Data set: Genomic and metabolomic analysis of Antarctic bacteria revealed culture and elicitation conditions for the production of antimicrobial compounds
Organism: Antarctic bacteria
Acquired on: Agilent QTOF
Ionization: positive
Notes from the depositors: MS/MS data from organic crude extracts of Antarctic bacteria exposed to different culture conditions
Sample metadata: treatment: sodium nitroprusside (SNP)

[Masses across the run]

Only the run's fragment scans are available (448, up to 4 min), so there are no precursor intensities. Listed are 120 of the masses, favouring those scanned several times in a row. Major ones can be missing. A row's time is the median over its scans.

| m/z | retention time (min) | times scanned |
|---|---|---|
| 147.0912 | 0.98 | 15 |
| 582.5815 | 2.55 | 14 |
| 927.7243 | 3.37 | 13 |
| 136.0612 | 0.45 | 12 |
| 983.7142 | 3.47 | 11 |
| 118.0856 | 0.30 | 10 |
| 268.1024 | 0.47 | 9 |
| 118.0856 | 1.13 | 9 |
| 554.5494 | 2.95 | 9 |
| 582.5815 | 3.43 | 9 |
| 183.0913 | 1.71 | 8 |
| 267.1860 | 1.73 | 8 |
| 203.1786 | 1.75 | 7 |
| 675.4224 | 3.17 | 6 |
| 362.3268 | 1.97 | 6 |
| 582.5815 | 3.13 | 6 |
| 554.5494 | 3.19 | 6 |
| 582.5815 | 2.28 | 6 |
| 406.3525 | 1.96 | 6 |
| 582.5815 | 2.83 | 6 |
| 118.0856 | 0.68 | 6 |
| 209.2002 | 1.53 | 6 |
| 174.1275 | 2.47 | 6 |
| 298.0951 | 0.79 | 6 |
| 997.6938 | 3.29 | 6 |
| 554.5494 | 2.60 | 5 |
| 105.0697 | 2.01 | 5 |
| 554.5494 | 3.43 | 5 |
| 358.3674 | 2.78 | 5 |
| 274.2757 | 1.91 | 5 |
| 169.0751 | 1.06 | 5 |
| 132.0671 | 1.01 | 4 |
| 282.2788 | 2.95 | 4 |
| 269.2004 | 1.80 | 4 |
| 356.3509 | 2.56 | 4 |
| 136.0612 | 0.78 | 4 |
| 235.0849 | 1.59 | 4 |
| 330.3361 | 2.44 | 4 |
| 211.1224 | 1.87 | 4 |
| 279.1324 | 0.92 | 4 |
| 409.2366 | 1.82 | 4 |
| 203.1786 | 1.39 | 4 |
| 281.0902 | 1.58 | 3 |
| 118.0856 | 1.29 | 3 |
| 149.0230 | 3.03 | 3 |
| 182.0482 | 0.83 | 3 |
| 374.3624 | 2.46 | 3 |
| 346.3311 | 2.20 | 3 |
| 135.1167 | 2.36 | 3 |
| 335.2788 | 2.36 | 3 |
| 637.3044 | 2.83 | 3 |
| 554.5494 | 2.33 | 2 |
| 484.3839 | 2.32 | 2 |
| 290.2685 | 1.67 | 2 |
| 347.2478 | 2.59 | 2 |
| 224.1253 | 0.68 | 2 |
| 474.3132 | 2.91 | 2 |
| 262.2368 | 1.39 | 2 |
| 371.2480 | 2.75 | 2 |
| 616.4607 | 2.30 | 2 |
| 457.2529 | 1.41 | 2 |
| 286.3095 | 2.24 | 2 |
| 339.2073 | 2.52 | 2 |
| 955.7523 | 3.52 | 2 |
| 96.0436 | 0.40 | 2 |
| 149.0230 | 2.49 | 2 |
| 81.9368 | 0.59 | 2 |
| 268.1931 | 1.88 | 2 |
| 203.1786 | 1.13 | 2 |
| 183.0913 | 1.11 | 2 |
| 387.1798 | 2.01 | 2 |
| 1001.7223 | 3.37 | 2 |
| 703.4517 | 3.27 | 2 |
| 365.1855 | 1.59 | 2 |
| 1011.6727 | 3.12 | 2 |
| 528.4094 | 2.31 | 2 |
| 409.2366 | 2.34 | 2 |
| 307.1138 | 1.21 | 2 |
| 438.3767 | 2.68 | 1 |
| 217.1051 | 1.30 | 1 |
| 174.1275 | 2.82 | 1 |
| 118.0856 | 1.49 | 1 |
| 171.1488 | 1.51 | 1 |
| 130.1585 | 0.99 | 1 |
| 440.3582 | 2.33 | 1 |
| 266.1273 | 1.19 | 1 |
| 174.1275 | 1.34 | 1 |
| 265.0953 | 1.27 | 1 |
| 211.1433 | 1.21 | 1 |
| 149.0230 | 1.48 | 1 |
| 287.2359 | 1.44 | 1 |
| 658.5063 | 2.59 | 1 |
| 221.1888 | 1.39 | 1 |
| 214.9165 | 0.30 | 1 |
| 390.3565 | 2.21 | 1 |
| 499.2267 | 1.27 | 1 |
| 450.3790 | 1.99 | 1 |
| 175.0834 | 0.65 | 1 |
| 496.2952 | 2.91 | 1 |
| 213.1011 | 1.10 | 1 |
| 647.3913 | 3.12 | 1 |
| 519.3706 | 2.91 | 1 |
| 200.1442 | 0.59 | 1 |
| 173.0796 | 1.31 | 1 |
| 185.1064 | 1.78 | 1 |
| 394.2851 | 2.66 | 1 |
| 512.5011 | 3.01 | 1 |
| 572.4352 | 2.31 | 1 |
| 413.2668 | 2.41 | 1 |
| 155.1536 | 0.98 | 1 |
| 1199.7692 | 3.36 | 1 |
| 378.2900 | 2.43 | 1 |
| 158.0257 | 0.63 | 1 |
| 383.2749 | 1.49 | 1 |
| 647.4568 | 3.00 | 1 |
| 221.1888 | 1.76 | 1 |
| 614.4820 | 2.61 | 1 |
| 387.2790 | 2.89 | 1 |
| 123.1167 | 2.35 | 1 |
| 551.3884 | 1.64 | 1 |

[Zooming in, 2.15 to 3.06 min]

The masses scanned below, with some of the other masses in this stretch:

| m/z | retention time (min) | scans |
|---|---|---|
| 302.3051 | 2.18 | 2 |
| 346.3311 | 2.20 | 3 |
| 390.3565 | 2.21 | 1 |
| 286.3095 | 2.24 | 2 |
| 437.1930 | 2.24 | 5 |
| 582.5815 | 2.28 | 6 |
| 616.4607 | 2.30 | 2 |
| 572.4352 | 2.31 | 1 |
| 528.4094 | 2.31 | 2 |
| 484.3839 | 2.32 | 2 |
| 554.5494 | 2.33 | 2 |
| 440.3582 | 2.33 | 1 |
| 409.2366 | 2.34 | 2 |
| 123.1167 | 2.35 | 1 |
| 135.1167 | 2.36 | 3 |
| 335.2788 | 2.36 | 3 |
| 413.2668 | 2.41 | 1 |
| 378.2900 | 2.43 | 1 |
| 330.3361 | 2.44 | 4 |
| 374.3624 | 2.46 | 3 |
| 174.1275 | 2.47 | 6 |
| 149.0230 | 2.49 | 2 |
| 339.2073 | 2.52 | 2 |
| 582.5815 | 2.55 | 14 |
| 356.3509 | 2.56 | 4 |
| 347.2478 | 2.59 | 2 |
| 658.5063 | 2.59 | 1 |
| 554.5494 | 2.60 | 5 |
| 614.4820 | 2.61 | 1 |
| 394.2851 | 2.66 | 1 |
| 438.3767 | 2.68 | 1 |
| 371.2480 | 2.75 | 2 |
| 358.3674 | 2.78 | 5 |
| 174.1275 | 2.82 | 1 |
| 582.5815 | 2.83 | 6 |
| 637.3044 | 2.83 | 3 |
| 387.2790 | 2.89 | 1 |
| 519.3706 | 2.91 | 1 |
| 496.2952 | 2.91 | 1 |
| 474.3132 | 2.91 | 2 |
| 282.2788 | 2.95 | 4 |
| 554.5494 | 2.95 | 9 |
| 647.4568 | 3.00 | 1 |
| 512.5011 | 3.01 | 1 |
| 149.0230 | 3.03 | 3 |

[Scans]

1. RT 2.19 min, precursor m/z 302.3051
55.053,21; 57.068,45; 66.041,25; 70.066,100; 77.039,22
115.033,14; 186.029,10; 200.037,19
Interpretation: Ion formula C18H40NO2+; adduct and structure open. This scan alone may not settle the call.

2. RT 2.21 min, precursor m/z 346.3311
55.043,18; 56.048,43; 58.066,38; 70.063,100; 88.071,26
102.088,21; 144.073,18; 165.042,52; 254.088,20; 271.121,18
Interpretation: Ion formula C20H44NO3+; adduct and structure open. This scan alone may not settle the call.

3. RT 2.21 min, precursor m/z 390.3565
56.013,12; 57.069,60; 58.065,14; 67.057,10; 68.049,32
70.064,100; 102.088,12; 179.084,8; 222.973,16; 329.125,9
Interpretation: Small ions: 70.064 C4H8N+, 58.065 C3H8N+, 57.069 C4H9+, 56.013 C2H2NO+. Possible markers: 70.064 (proline immonium). Formula candidates: C22H48NO4+ 0.42. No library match.

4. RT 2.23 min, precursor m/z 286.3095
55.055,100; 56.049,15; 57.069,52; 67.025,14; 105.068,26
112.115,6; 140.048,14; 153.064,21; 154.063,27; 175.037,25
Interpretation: Likely formula C18H39NO ([M+H]+, ion C18H40NO+). (p = 0.74).
Peak formulas, by exact mass: 55.055 = C4H7+; 56.049 = C3H6N+; 57.069 = C4H9+

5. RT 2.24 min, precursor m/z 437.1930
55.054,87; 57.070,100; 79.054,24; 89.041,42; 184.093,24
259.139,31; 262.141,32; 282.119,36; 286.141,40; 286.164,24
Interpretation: Best ion formula, uncertain: C24H30NaO6+. This scan alone may not settle the call. (p = 0.83).
Candidates for C24H30O6 [M+Na]+, with the chance of each: Eplerenone, COC(=O)C1CC2=CC(=O)CCC2(C)C23OC2CC2(C)C(CCC24CCC(=O)O4)C13: 24%; something else: 76%
Peak formulas, by exact mass: 55.054 = C4H7+; 57.070 = C4H9+; 79.054 = C6H7+

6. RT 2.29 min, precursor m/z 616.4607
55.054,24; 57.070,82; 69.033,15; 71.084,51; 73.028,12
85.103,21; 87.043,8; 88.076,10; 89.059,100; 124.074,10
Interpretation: Likely formula C30H62O11 ([M+NH4]+, ion C30H66NO11+). (p = 0.94). Class: Organooxygen compounds.
Candidates for C30H62O11 [M+NH4]+, with the chance of each: CCCCCCCCCCOCCOCCOCCOCCOCCOCCOCCOCCOCCOCCO: 49%; something else: 51%
Peak formulas, by exact mass: 55.054 = C4H7+; 57.070 = C4H9+; 69.033 = C4H5O+; 71.084 = C5H11+; 73.028 = C3H5O2+; 87.043 = C4H7O2+; 89.059 = C4H9O2+

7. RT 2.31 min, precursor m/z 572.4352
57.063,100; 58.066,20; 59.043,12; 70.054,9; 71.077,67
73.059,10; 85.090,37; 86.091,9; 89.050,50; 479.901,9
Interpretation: Ion formula C28H62NO10+; adduct and structure open. This scan alone may not settle the call. Some main peaks are unassigned, so the spectrum may be mixed.

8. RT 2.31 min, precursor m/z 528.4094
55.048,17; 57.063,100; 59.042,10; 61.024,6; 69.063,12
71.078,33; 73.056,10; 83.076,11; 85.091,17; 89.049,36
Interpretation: Best ion formula, uncertain: C26H58NO9+. This scan alone may not settle the call. Some main peaks are unassigned, so the spectrum may be mixed.

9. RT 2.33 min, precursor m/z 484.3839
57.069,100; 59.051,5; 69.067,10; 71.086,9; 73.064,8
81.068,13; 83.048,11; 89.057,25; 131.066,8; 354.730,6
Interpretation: Likely formula C24H50O8 ([M+NH4]+, ion C24H54NO8+). (p = 0.87). Class: Organooxygen compounds.
Candidates for C24H50O8 [M+NH4]+, with the chance of each: CCCCCCCCCCOCCOCCOCCOCCOCCOCCOCCO: 50%; CC(C)CCCCCCCOCCOCCOCCOCCOCCOCCOCCO: 5%; CCCCCCCCOCCOCCOCCOCCOCCOCCOCCOCC: 4%; something else: 41%
Peak formulas, by exact mass: 57.069 = C4H9+; 71.086 = C5H11+; 73.064 = C4H9O+; 81.068 = C6H9+; 83.048 = C5H7O+

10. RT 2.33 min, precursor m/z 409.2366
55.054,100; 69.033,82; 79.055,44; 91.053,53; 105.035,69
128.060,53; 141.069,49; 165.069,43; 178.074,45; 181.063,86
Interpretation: Small ions: 79.055 C6H7+, 55.054 C4H7+. Formula: undetermined. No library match. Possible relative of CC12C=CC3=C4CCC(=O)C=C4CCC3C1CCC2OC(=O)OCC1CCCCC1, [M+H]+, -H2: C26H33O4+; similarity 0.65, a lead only.

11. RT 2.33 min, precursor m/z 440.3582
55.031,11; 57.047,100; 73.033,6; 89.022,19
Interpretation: Best ion formula, uncertain: C22H50NO7+. This scan alone may not settle the call. Some main peaks are unassigned, so the spectrum may be mixed.

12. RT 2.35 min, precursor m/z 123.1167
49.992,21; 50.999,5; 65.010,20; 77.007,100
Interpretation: Best ion formula, uncertain: C9H15+. Some main peaks are unassigned, so the spectrum may be mixed.

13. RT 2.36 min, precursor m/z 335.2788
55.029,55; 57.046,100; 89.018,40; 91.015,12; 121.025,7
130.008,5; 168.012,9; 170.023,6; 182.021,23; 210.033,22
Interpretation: Best ion formula, uncertain: C18H39O5+. This scan alone may not settle the call. Some main peaks are unassigned, so the spectrum may be mixed.

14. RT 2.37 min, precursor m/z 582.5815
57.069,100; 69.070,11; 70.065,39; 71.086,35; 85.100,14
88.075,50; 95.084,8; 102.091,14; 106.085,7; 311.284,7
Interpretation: Formula candidates: C37H76NO3+ 0.72. Top candidate: [M+H]+ of C37H75NO3. Assuming C37H76NO3+: fragment formulas: 106.085 C4H12NO2+, 102.091 C5H12NO+, 95.084 C7H11+, 88.075 C4H10NO+, 85.100 C6H13+, 71.086 C5H11+, 70.065 C4H8N+, 69.070 C5H9+, 57.069 C4H9+. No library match.

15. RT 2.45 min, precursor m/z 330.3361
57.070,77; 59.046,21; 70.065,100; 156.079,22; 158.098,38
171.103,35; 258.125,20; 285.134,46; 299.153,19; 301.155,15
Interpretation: Best ion formula, uncertain: C20H44NO2+.

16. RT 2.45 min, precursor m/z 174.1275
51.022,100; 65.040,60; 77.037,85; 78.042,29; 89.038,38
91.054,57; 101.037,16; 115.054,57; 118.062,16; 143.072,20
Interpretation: Ion formula C12H16N+; adduct and structure open. (p = 1.00).
Peak formulas, by exact mass: 51.022 = C4H3+; 65.040 = C5H5+; 77.037 = C6H5+; 89.038 = C7H5+; 91.054 = C7H7+; 101.037 = C8H5+; 115.054 = C9H7+

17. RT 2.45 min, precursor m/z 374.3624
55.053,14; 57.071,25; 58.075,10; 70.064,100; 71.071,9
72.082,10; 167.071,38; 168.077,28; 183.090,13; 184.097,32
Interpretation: Best ion formula, uncertain: C22H48NO3+. This ion alone may not settle the call. (p = 0.51).
Peak formulas, by exact mass: 55.053 = C4H7+; 57.071 = C4H9+; 70.064 = C4H8N+; 72.082 = C4H10N+

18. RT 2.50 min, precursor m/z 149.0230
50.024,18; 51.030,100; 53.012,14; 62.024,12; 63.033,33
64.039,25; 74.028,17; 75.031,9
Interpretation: Best ion formula, uncertain: C8H5O3+. Some main peaks are unassigned, so the spectrum may be mixed.

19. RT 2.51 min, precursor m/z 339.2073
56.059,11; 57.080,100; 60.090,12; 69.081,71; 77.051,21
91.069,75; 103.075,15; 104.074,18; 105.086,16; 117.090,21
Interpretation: Best ion formula, uncertain: C21H27N2O2+. This scan alone may not settle the call. Some main peaks are unassigned, so the spectrum may be mixed.

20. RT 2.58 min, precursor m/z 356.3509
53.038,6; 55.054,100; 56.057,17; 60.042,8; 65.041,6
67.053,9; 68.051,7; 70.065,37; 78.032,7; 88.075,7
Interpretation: [M+H]+ of C22H45NO2; probably n-oleyldiethanolamine, CCCCCCCCC=CCCCCCCCCN(CCO)CCO or a near isomer. (p = 0.71).
Peak formulas, by exact mass: 53.038 = C4H5+; 55.054 = C4H7+; 67.053 = C5H7+; 70.065 = C4H8N+; 88.075 = C4H10NO+

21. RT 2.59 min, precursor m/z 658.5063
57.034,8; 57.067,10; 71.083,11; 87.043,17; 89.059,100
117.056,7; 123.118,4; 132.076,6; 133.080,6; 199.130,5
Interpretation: Likely formula C33H68O11 ([M+NH4]+, ion C33H72NO11+). (p = 0.91). Class: Organooxygen compounds. This scan alone may not settle the call.
Candidates for C33H68O11 [M+NH4]+, with the chance of each: C13-Alcohol-10-ethoxylate, CCCCCCCCCCCCCOCCOCCOCCOCCOCCOCCOCCOCCOCCOCCO: 47%; CC(C)CCCCCCCCCCOCCOCCOCCOCCOCCOCCOCCOCCOCCOCCO: 5%; something else: 48%
Peak formulas, by exact mass: 57.034 = C3H5O+; 87.043 = C4H7O2+; 89.059 = C4H9O2+; 123.118 = C9H15+; 199.130 = C11H19O3+

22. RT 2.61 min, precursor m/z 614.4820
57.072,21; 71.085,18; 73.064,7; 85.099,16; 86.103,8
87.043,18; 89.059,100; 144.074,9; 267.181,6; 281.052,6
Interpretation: Likely formula C31H64O10 ([M+NH4]+, ion C31H68NO10+). (p = 0.74). Class: Organooxygen compounds.
Candidates for C31H64O10 [M+NH4]+, with the chance of each: CCCCCCCCCCCCCOCCOCCOCCOCCOCCOCCOCCOCCOCCO: 43%; something else: 57%
Peak formulas, by exact mass: 71.085 = C5H11+; 73.064 = C4H9O+; 85.099 = C6H13+; 87.043 = C4H7O2+; 89.059 = C4H9O2+

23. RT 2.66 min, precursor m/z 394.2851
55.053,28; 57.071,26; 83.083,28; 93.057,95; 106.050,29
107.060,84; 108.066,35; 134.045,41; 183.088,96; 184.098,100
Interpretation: Small ions: 57.071 C4H9+, 55.053 C4H7+. Formula: undetermined. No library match.

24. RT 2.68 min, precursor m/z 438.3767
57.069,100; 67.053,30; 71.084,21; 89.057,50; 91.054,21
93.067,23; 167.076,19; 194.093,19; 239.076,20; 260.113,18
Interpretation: Ion formula C23H52NO6+; adduct and structure open. This scan alone may not settle the call.

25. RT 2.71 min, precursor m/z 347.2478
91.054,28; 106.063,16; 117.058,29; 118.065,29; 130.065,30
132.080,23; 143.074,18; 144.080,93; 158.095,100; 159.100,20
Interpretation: Best ion formula, uncertain: C24H31N2+. (p = 0.57).
Candidates for C24H30N2 [M+H]+, with the chance of each: CC1=CC(C)(C)Nc2ccc(C3(C)CC(C)(C)Nc4ccccc43)cc21: 16%; something else: 84%
Peak formulas, by exact mass: 91.054 = C7H7+; 118.065 = C8H8N+; 130.065 = C9H8N+; 132.080 = C9H10N+; 144.080 = C10H10N+; 158.095 = C11H12N+

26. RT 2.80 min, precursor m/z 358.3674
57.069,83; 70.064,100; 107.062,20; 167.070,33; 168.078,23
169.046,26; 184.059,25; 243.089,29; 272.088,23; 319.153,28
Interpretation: Best ion formula, uncertain: C22H48NO2+. Some main peaks are unassigned, so the spectrum may be mixed.

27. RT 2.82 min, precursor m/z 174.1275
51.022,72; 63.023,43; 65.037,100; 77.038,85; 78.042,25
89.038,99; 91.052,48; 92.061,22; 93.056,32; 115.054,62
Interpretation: Tentatively 2,2,4-Trimethyl-1,2-dihydroquinoline, CC1=CC(C)(C)Nc2ccccc21 (C12H15N, [M+H]+). (p = 0.54).
Candidates for C12H15N [M+H]+, with the chance of each: 2,2,4-Trimethyl-1,2-dihydroquinoline, CC1=CC(C)(C)Nc2ccccc21: 54%; something else: 46%
Peak formulas, by exact mass: 51.022 = C4H3+; 63.023 = C5H3+; 65.037 = C5H5+; 77.038 = C6H5+; 89.038 = C7H5+; 115.054 = C9H7+

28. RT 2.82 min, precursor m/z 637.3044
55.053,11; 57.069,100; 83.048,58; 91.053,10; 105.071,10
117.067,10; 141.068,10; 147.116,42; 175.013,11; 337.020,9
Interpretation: Formula C23H46N6O13 ([M+Na]+), rings plus double bonds: 4. No structure assigned.
Peak formulas, by exact mass: 55.053 = C4H7+; 57.069 = C4H9+; 83.048 = C5H7O+; 91.053 = C7H7+; 105.071 = C8H9+; 147.116 = C11H15+

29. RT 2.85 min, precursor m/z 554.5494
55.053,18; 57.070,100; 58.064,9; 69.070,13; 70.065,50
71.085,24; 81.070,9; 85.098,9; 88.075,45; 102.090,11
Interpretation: Best ion formula, uncertain: C35H72NO3+. (p = 0.88).
Peak formulas, by exact mass: 55.053 = C4H7+; 57.070 = C4H9+; 69.070 = C5H9+; 71.085 = C5H11+; 81.070 = C6H9+

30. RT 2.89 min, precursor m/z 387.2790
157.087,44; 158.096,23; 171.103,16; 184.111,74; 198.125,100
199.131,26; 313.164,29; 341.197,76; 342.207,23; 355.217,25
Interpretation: Best ion formula, uncertain: C27H35N2+. (p = 0.59).
Peak formulas, by exact mass: 158.096 = C11H12N+; 184.111 = C13H14N+; 198.125 = C14H16N+

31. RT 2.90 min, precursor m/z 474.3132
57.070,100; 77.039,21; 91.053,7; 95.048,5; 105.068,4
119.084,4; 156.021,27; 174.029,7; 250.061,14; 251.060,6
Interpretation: Best ion formula, uncertain: C28H45NO3P+. (p = 0.79). Class: Benzene and substituted derivatives.
Candidates for C28H44NO3P [M+H]+, with the chance of each: CC(C)(C)c1ccc(OP(N)(=O)Oc2ccc(C(C)(C)C)cc2C(C)(C)C)c(C(C)(C)C)c1 (in silico): 15%; something else: 85%
Peak formulas, by exact mass: 57.070 = C4H9+; 77.039 = C6H5+; 91.053 = C7H7+; 105.068 = C8H9+; 119.084 = C9H11+; 174.029 = C6H9NO3P+; 250.061 = C12H13NO3P+

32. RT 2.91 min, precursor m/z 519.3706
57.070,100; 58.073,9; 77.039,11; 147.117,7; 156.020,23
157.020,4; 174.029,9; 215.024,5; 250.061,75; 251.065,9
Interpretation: Small ions: 147.117 C11H15+, 77.039 C6H5+, 57.070 C4H9+. Formula: undetermined. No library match.

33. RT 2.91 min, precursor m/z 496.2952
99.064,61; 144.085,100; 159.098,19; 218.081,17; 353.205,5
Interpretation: Best ion formula, uncertain: C28H44NNaO3P+. This ion alone may not settle the call. Some main peaks are unassigned, so the spectrum may be mixed.

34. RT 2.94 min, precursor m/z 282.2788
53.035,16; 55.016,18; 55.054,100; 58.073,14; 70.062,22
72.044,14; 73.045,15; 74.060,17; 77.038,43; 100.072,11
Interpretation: Ion formula C18H36NO+; adduct and structure open. Possibly formed in the source. (p = 1.00).
Peak formulas, by exact mass: 55.016 = C3H3O+; 55.054 = C4H7+; 72.044 = C3H6NO+; 74.060 = C3H8NO+; 77.038 = C6H5+

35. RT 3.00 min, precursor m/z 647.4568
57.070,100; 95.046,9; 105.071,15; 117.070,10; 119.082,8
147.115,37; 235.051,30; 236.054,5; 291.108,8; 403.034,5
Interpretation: Small ions: 117.070 C9H9+, 57.070 C4H9+. Formula: undetermined. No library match.

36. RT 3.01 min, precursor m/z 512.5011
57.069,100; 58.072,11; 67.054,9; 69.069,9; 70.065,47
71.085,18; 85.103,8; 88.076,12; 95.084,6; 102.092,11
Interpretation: Formula candidates: C32H66NO3+ 0.72. Assuming C32H66NO3+: fragments: 102.092 C5H12NO+, 88.076 C4H10NO+, 71.085 C5H11+, 70.065 C4H8N+, 69.069 C5H9+, 67.054 C5H7+, 57.069 C4H9+. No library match.

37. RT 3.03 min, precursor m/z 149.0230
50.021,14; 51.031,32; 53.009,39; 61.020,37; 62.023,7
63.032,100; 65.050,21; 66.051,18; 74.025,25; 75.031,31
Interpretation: Best ion formula, uncertain: C8H5O3+. Some main peaks are unassigned, so the spectrum may be mixed.

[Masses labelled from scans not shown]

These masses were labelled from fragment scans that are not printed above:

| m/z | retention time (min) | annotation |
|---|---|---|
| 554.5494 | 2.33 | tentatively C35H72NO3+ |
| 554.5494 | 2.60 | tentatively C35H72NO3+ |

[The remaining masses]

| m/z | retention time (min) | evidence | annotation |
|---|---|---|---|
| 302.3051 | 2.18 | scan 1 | probably C18H40NO2+ |
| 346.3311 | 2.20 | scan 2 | probably C20H44NO3+ |
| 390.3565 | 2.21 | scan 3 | unknown |
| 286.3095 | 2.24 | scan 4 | probably C18H39NO [M+H]+ |
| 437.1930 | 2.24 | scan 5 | tentatively C24H30NaO6+ |
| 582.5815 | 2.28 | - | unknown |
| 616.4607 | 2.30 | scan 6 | probably C30H62O11 [M+NH4]+, in a PEG-type series, so probably a contaminant |
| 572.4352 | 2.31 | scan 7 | probably C28H62NO10+ (the spectrum may be mixed), in a PEG-type series, so probably a contaminant |
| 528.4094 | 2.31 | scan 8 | tentatively C26H58NO9+ (the spectrum may be mixed), in a PEG-type series, so probably a contaminant |
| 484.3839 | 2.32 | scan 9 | probably C24H50O8 [M+NH4]+, in a PEG-type series, so probably a contaminant |
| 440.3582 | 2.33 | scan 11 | tentatively C22H50NO7+ (the spectrum may be mixed), in a PEG-type series, so probably a contaminant |
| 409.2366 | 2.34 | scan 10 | unknown |
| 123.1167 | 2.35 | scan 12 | tentatively C9H15+ (the spectrum may be mixed) |
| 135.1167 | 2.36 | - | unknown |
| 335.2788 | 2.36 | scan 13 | tentatively C18H39O5+ (the spectrum may be mixed) |
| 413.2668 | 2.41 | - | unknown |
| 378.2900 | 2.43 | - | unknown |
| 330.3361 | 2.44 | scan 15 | tentatively C20H44NO2+ |
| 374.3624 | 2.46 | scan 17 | tentatively C22H48NO3+ |
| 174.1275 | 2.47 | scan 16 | C12H16N+ |
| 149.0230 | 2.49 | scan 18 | tentatively C8H5O3+ (the spectrum may be mixed) |
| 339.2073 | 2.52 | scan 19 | tentatively C21H27N2O2+ (the spectrum may be mixed) |
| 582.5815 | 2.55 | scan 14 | unknown |
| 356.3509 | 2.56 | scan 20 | likely n-oleyldiethanolamine or an isomer, C22H45NO2 [M+H]+, usually a lab contaminant |
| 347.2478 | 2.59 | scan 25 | tentatively C24H31N2+ |
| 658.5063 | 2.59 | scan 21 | probably C33H68O11 [M+NH4]+ |
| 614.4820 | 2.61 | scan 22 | probably C31H64O10 [M+NH4]+ |
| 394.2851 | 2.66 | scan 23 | unknown |
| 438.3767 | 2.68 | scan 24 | probably C23H52NO6+ |
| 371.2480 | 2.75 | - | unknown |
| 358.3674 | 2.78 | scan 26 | tentatively C22H48NO2+ (the spectrum may be mixed) |
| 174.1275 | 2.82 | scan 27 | tentatively 2,2,4-Trimethyl-1,2-dihydroquinoline, C12H15N [M+H]+, usually a lab contaminant |
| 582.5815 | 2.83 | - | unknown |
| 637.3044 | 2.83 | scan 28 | probably C23H46N6O13 [M+Na]+ |
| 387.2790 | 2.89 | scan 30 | tentatively C27H35N2+ |
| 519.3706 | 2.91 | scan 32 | unknown |
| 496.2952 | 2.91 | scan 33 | tentatively C28H44NNaO3P+ (the spectrum may be mixed) |
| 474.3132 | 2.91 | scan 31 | tentatively C28H45NO3P+ |
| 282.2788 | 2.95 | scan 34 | C18H36NO+ |
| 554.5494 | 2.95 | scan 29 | tentatively C35H72NO3+ |
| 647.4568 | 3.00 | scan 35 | unknown |
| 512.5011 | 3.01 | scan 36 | unknown |
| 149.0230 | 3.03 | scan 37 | tentatively C8H5O3+ (the spectrum may be mixed) |